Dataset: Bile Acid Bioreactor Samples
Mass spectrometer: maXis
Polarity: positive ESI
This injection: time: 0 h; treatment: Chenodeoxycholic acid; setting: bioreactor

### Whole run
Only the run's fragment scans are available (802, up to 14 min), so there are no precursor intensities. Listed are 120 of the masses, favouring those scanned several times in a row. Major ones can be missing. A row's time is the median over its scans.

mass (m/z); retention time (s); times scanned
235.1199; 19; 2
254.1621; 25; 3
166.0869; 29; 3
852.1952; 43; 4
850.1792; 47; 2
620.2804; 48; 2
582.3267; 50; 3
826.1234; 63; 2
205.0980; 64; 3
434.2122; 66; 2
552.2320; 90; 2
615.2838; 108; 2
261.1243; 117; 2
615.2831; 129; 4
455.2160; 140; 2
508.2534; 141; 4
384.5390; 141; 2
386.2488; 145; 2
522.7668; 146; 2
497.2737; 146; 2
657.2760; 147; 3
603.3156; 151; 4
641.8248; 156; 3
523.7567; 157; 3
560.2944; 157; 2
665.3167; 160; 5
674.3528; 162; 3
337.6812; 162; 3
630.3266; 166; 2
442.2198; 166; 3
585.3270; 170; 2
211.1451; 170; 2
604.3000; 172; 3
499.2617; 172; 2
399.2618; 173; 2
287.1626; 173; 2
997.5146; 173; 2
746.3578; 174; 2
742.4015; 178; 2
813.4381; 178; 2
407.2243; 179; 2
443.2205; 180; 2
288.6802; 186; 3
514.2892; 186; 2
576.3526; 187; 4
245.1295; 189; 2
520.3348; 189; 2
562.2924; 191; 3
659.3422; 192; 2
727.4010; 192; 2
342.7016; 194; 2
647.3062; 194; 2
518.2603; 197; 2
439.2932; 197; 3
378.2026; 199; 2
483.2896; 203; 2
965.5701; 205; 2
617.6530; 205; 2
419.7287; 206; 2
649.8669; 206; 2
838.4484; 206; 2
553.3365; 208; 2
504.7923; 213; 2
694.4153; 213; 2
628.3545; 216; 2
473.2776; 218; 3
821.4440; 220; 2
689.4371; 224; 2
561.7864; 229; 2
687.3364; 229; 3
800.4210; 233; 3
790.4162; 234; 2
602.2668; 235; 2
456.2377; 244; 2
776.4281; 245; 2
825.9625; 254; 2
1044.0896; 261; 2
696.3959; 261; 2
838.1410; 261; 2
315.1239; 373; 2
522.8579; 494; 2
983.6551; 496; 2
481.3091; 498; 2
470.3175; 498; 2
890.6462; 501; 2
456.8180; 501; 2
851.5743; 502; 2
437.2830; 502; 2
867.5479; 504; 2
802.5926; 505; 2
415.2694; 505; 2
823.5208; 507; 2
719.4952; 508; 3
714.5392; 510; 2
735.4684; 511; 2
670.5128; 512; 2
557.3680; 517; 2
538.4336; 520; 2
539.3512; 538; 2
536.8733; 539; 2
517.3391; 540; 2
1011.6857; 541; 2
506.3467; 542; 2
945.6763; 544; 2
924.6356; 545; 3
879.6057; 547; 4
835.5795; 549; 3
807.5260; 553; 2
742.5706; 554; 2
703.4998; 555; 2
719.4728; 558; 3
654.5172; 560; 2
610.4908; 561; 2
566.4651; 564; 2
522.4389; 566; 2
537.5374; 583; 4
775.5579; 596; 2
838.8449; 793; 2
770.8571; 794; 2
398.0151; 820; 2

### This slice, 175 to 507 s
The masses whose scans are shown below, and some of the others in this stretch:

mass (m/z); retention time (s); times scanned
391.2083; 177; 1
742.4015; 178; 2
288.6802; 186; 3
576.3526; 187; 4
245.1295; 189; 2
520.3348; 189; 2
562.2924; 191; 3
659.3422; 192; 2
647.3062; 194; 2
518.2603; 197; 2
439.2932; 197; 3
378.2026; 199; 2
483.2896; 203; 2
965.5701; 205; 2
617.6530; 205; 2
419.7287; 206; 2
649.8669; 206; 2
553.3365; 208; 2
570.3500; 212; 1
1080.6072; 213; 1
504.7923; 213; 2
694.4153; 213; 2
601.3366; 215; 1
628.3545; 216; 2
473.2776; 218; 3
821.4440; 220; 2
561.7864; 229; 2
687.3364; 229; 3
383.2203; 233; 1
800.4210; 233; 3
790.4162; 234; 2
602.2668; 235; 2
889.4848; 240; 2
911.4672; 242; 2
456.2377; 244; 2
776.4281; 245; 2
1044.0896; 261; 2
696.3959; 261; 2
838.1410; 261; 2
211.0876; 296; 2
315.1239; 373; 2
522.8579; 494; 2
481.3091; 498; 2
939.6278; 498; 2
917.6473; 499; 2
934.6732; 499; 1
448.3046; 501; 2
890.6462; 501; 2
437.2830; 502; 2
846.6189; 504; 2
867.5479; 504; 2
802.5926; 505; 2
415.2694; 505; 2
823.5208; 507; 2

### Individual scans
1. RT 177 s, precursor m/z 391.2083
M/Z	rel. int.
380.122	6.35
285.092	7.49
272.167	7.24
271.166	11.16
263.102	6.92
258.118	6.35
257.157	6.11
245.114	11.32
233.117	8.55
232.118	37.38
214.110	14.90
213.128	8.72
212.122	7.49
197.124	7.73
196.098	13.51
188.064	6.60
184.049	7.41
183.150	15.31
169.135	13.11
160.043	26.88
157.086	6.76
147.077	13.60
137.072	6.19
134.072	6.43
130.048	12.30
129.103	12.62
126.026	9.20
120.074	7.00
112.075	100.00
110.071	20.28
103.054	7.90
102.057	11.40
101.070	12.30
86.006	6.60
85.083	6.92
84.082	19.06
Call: By mass alone: 102.057 C4H8NO2+, 101.070 C4H9N2O+, 84.082 C5H10N+.

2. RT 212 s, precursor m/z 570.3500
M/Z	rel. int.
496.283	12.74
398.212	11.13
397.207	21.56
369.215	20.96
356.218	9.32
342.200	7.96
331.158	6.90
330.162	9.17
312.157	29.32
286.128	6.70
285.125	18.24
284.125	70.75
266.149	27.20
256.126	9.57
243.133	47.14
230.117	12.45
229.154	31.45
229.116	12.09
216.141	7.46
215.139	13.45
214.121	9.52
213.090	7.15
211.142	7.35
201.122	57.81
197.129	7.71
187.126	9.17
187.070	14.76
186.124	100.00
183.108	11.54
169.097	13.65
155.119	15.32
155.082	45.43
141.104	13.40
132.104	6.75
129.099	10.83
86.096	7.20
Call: By mass alone: 141.104 C7H13N2O+, 132.104 C6H14NO2+, 86.096 C5H12N+.

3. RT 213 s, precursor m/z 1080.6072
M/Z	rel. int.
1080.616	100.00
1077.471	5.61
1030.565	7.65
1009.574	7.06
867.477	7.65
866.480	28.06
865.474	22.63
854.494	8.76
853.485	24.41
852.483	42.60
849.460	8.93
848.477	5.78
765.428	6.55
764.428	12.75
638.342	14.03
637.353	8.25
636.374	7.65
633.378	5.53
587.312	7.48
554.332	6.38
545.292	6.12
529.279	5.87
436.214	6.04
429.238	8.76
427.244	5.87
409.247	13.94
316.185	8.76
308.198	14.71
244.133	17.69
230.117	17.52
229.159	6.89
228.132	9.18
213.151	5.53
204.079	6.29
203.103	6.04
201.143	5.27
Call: Ion formula probably C49H83N12O15+. What was isolated is the M+1 isotope of that ion.

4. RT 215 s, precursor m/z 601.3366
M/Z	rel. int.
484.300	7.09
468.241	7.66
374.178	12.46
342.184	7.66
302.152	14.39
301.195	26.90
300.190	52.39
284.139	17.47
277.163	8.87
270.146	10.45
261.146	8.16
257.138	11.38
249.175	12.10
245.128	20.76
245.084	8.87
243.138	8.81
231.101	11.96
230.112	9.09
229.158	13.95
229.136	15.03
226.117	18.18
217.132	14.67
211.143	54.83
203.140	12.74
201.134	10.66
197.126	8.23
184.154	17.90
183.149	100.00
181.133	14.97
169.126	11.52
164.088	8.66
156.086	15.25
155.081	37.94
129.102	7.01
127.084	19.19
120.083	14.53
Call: Likely formula C30H44N6O7 ([M+H]+, ion C30H45N6O7+). Likely class: Polypeptides. A better scan would help confirm this.
Peak assignments: 120.083: C8H10N+ | 129.102: C6H13N2O+ | 155.081: C7H11N2O2+ | 181.133: C10H17N2O+ | 183.149: C10H19N2O+ | 197.126: C5H17N4O4+ | 201.134: C8H17N4O2+ | 203.140: C9H19N2O3+ | 211.143: C11H19N2O2+ | 229.136: C14H17N2O+ | 229.158: C16H21O+ | 245.128: C14H17N2O2+ | 284.139: C16H18N3O2+ | 342.184: C19H24N3O3+ | 484.300: C24H42N3O7+

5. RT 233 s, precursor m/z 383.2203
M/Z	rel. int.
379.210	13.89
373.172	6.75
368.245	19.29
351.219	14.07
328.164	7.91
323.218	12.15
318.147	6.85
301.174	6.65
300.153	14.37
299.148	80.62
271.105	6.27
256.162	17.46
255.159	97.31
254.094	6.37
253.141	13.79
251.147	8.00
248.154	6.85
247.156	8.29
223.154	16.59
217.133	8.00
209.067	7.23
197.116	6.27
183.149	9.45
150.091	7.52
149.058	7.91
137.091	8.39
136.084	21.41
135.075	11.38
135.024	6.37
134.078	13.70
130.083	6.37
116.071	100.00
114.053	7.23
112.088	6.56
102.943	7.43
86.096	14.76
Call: By mass alone: 116.071 C5H10NO2+, 86.096 C5H12N+.

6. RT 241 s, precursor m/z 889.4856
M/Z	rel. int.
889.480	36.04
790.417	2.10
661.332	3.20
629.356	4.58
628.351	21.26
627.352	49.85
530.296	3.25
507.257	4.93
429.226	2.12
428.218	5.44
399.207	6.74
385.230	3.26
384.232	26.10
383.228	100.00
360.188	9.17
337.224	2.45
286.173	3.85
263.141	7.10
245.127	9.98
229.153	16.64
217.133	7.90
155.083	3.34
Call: Tentatively CCC(C)C(NC(=O)C1CCCN1C(=O)CNC(=O)C1CCCN1C(=O)C(Cc1ccccc1)NC(=O)C1CCCN1C(=O)C(Cc1ccc(O)cc1)NC(=O)C(N)C(C)C)C(=O)O or a related isomer (C46H64N8O10, [M+H]+).
Peak assignments: 217.133: C13H17N2O+ | 889.480: C46H65N8O10+ (precursor)
Ranked candidates for C46H64N8O10 [M+H]+: CCC(C)C(NC(=O)C1CCCN1C(=O)CNC(=O)C1CCCN1C(=O)C(Cc1ccccc1)NC(=O)C1CCCN1C(=O)C(Cc1ccc(O)cc1)NC(=O)C(N)C(C)C)C(=O)O, p=38% | not listed, p=62%

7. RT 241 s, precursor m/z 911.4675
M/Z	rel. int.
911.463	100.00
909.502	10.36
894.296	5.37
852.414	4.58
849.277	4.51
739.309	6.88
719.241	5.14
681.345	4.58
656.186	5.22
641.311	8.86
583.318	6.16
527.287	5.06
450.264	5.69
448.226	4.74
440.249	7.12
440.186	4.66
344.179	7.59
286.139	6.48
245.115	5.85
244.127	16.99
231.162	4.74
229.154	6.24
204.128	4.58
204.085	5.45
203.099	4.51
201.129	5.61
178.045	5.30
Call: Comes out with scan 6, and together they fit one molecule, C46H64N8O10, as [M+H]+ there and [M+Na]+ here. Tentatively CCC(C)C(NC(=O)C1CCCN1C(=O)CNC(=O)C1CCCN1C(=O)C(Cc1ccccc1)NC(=O)C1CCCN1C(=O)C(Cc1ccc(O)cc1)NC(=O)C(N)C(C)C)C(=O)O or a related isomer (C46H64N8O10, [M+Na]+). This ion alone may not settle the call.
Peak assignments: 201.129: C14H17O+ | 231.162: C13H19N4+ | 852.414: C45H59N5NaO10+ | 911.463: C46H64N8NaO10+ (precursor)

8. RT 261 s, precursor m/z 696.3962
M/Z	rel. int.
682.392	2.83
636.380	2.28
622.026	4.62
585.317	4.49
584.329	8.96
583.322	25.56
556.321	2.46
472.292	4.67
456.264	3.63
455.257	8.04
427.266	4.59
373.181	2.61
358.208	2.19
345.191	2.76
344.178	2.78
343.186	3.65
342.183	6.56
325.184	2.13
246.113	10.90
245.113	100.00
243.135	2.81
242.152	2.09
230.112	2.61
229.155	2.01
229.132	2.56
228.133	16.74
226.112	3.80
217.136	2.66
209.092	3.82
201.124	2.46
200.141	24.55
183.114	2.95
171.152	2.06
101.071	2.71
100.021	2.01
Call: Unassigned.

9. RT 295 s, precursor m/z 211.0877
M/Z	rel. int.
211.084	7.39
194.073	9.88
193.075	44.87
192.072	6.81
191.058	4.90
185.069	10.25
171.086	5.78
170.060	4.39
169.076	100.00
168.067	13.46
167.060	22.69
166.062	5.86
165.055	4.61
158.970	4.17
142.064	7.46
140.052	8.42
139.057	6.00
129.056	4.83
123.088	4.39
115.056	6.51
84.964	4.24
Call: [M+H]+ of C13H10N2O; best candidate, uncertain: 1-acetyl beta carboline, CC(=O)c1nccc2c1[nH]c1ccccc12.
Peak assignments: 115.056: C9H7+ | 142.064: C10H8N+ | 167.060: C11H7N2+ | 169.076: C11H9N2+ | 170.060: C11H8NO+ | 185.069: C11H9N2O+ | 193.075: C13H9N2+
Ranked candidates for C13H10N2O [M+H]+: 1-acetyl beta carboline, CC(=O)c1nccc2c1[nH]c1ccccc12, p=54% | 1-(9H-pyrido[3,4-b]indol-3-yl)ethanone, CC(=O)c1cc2c(cn1)[nH]c1ccccc12, p=4% | not listed, p=42%

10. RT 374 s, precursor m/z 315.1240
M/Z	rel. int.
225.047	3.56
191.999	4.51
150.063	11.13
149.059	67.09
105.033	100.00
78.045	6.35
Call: Likely Diethylene glycol dibenzoate, O=C(OCCOCCOC(=O)c1ccccc1)c1ccccc1 (C18H18O5, [M+H]+).
Peak assignments: 105.033: C7H5O+ benzoyl | 149.059: C9H9O2+ (piece *CCOC(=O)c1ccccc1)
Ranked candidates for C18H18O5 [M+H]+: Diethylene glycol dibenzoate, O=C(OCCOCCOC(=O)c1ccccc1)c1ccccc1, p=82% | not listed, p=18%

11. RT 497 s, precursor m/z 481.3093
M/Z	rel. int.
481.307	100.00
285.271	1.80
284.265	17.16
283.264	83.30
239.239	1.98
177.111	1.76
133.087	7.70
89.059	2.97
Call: Tentative formulas, best first: C27H46O5P+ 0.14.

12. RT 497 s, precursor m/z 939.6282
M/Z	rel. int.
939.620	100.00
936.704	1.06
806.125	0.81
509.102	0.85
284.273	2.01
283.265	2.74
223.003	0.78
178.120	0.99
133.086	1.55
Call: Likely formula C50H93O12P ([M+Na]+, ion C50H93NaO12P+). This ion alone may not settle the call.
Peak assignments: 283.265: C18H35O2+ | 939.620: C50H93NaO12P+ (precursor)

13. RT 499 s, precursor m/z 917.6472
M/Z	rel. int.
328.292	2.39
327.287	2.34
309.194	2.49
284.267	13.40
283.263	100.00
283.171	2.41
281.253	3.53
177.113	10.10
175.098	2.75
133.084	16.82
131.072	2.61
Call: Comes out with scan 12, and together they fit one molecule, C50H93O12P, as [M+Na]+ there and [M+H]+ here. From this scan alone: Ion formula probably C46H93O17+. This ion alone may not settle the call.
Peak assignments: 133.084: C6H13O3+ | 177.113: C8H17O4+ | 283.263: C18H35O2+

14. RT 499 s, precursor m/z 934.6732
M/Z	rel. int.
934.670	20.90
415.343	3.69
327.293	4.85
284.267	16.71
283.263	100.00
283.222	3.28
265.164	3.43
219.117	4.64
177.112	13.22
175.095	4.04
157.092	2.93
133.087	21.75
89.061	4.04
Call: Comes out with scan 12, and together they fit one molecule, C50H93O12P, as [M+Na]+ there and [M+NH4]+ here. From this scan alone: [M+NH4]+ of C46H92O17; probably CCCCCCCCCCCCCCCC(=O)OCCOCCOCCOCCOCCOCCOCCOCCOCCOCCOCCOCCOCCOCCOCCO or a near isomer.
Peak assignments: 89.061: C4H9O2+ | 133.087: C6H13O3+ | 175.095: C8H15O4+ | 177.112: C8H17O4+ | 219.117: C17H15+ | 283.263: C18H35O2+ | 934.670: C46H96NO17+ (precursor)

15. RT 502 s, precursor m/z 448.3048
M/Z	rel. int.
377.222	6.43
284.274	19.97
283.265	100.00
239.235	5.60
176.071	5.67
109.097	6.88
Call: Tentative formulas, best first: C26H42NO5+ 0.52. If C26H42NO5+: fragment formulas: 283.265 C18H35O2+, 239.235 C16H31O+, 176.071 C10H10NO2+.

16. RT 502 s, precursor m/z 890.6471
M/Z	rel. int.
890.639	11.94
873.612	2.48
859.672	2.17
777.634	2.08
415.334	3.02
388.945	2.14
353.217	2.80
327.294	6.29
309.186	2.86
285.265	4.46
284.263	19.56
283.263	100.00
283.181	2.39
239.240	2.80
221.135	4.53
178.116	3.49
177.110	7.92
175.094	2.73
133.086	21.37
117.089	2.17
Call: Tentatively CCCCCCCCCCCCCCCC(=O)OCCOCCOCCOCCOCCOCCOCCOCCOCCOCCOCCOCCOCCOCCO or a related isomer (C44H88O16, [M+NH4]+).
Peak assignments: 133.086: C6H13O3+ | 221.135: C17H17+ | 283.263: C18H35O2+ | 890.639: C44H92NO16+ (precursor)

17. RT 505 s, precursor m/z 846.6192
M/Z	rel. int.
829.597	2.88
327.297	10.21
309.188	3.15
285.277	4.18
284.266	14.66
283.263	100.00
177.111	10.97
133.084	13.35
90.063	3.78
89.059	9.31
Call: [M+NH4]+ of C42H84O15; probably CCCCCCCCCCCCCCCC(=O)OCCOCCOCCOCCOCCOCCOCCOCCOCCOCCOCCOCCOCCO or a near isomer. Likely class: Fatty Acyls.
Peak assignments: 89.059: C4H9O2+ | 133.084: C6H13O3+ | 177.111: C8H17O4+ | 283.263: C18H35O2+ | 285.277: C18H37O2+

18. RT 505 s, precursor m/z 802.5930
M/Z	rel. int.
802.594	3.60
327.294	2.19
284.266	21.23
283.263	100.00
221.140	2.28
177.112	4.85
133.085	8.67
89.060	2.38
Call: [M+NH4]+ of C40H80O14; probably CCCCCCCCCCCCCCCC(=O)OCCOCCOCCOCCOCCOCCOCCOCCOCCOCCOCCOCCO or a near isomer.
Peak assignments: 133.085: C6H13O3+ | 177.112: C8H17O4+ | 283.263: C18H35O2+ | 802.594: C40H84NO14+ (precursor)

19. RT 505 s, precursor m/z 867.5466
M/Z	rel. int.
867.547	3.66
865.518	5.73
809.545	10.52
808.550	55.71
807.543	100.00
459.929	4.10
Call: Comes out with scan 17, and together they fit one molecule, C42H84O15, as [M+NH4]+ there and [M+K]+ here. So this ion is probably C42H84KO15+.

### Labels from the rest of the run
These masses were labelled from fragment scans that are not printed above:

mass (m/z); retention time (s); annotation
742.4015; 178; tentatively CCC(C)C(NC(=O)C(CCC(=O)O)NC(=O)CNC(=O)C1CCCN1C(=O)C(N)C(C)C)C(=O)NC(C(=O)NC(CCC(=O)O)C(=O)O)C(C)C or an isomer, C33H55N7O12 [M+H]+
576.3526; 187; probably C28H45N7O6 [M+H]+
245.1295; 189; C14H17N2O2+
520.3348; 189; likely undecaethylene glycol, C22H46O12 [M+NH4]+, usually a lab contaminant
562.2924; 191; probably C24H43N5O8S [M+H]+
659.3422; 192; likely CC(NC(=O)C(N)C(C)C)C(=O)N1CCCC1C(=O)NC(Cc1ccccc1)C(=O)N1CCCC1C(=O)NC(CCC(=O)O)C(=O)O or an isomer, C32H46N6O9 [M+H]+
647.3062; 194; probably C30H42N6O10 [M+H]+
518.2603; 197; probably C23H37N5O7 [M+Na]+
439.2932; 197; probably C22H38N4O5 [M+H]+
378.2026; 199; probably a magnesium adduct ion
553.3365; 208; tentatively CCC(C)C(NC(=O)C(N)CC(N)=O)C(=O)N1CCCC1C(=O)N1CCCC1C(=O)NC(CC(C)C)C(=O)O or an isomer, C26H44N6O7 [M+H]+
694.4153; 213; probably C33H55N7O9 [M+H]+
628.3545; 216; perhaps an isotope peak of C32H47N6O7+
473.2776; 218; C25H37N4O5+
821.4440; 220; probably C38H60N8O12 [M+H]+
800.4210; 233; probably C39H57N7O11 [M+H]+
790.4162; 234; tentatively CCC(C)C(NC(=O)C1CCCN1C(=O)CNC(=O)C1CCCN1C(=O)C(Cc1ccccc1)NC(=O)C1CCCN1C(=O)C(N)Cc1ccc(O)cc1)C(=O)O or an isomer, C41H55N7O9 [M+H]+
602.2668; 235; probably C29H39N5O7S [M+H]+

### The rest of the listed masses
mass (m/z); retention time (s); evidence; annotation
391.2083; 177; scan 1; unknown
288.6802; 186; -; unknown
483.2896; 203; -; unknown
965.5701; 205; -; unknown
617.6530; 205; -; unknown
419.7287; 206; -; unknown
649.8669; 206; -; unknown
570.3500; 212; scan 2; unknown
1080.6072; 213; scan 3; perhaps an isotope peak of C49H83N12O15+
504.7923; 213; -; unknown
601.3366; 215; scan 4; probably C30H44N6O7 [M+H]+
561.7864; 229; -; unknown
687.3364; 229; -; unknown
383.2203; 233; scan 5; unknown
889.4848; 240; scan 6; tentatively CCC(C)C(NC(=O)C1CCCN1C(=O)CNC(=O)C1CCCN1C(=O)C(Cc1ccccc1)NC(=O)C1CCCN1C(=O)C(Cc1ccc(O)cc1)NC(=O)C(N)C(C)C)C(=O)O or an isomer, C46H64N8O10 [M+H]+
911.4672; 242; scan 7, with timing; probably [M+Na]+ of the molecule that gives 889.4848 (C46H64N8O10)
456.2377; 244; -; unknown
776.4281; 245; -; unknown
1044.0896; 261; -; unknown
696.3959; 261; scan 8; unknown
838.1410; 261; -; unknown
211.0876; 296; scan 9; tentatively 1-acetyl beta carboline, C13H10N2O [M+H]+
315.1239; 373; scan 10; likely Diethylene glycol dibenzoate, C18H18O5 [M+H]+, usually a lab contaminant
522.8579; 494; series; probably a PEG-type polymer or detergent, one of a series with steps of C2H4O
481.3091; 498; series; probably a PEG-type polymer or detergent, one of a series with steps of C2H4O
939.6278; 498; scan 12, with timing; probably C50H93O12P [M+Na]+, though it may just be [M+Na]+ of the molecule that gives 934.6732 (C46H92O17), usually a lab contaminant
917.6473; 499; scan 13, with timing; probably [M+H]+ of the molecule that gives 934.6732 (C46H92O17), usually a lab contaminant
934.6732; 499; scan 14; likely CCCCCCCCCCCCCCCC(=O)OCCOCCOCCOCCOCCOCCOCCOCCOCCOCCOCCOCCOCCOCCOCCO or an isomer, C46H92O17 [M+NH4]+, usually a lab contaminant
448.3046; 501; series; probably a PEG-type polymer or detergent, one of a series with steps of C2H4O
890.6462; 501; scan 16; tentatively CCCCCCCCCCCCCCCC(=O)OCCOCCOCCOCCOCCOCCOCCOCCOCCOCCOCCOCCOCCOCCO or an isomer, C44H88O16 [M+NH4]+, usually a lab contaminant
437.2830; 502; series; probably a PEG-type polymer or detergent, one of a series with steps of C2H4O
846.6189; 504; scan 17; likely CCCCCCCCCCCCCCCC(=O)OCCOCCOCCOCCOCCOCCOCCOCCOCCOCCOCCOCCOCCO or an isomer, C42H84O15 [M+NH4]+, usually a lab contaminant
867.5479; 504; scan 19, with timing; probably [M+K]+ of the molecule that gives 846.6189 (C42H84O15), usually a lab contaminant
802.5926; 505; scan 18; likely CCCCCCCCCCCCCCCC(=O)OCCOCCOCCOCCOCCOCCOCCOCCOCCOCCOCCOCCO or an isomer, C40H80O14 [M+NH4]+, usually a lab contaminant
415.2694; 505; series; probably a PEG-type polymer or detergent, one of a series with steps of C2H4O
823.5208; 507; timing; probably [M+K]+ of the molecule that gives 802.5926 (C40H80O14), usually a lab contaminant

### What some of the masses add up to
- At 240 s, 2 masses probably come from one molecule, tentatively CCC(C)C(NC(=O)C1CCCN1C(=O)CNC(=O)C1CCCN1C(=O)C(Cc1ccccc1)NC(=O)C1CCCN1C(=O)C(Cc1ccc(O)cc1)NC(=O)C(N)C(C)C)C(=O)O or an isomer (C46H64N8O10): 889.4848 [M+H]+ and 911.4672 [M+Na]+.
- At 499 s, 2 masses probably come from one molecule, likely CCCCCCCCCCCCCCCC(=O)OCCOCCOCCOCCOCCOCCOCCOCCOCCOCCOCCOCCOCCOCCOCCO or an isomer (C46H92O17), usually a lab contaminant: 934.6732 [M+NH4]+ and 917.6473 [M+H]+.
- At 504 s, 2 masses probably come from one molecule, likely CCCCCCCCCCCCCCCC(=O)OCCOCCOCCOCCOCCOCCOCCOCCOCCOCCOCCOCCOCCO or an isomer (C42H84O15), usually a lab contaminant: 846.6189 [M+NH4]+ and 867.5479 [M+K]+.
- At 505 s, 2 masses probably come from one molecule, likely CCCCCCCCCCCCCCCC(=O)OCCOCCOCCOCCOCCOCCOCCOCCOCCOCCOCCOCCO or an isomer (C40H80O14), usually a lab contaminant: 802.5926 [M+NH4]+ and 823.5208 [M+K]+.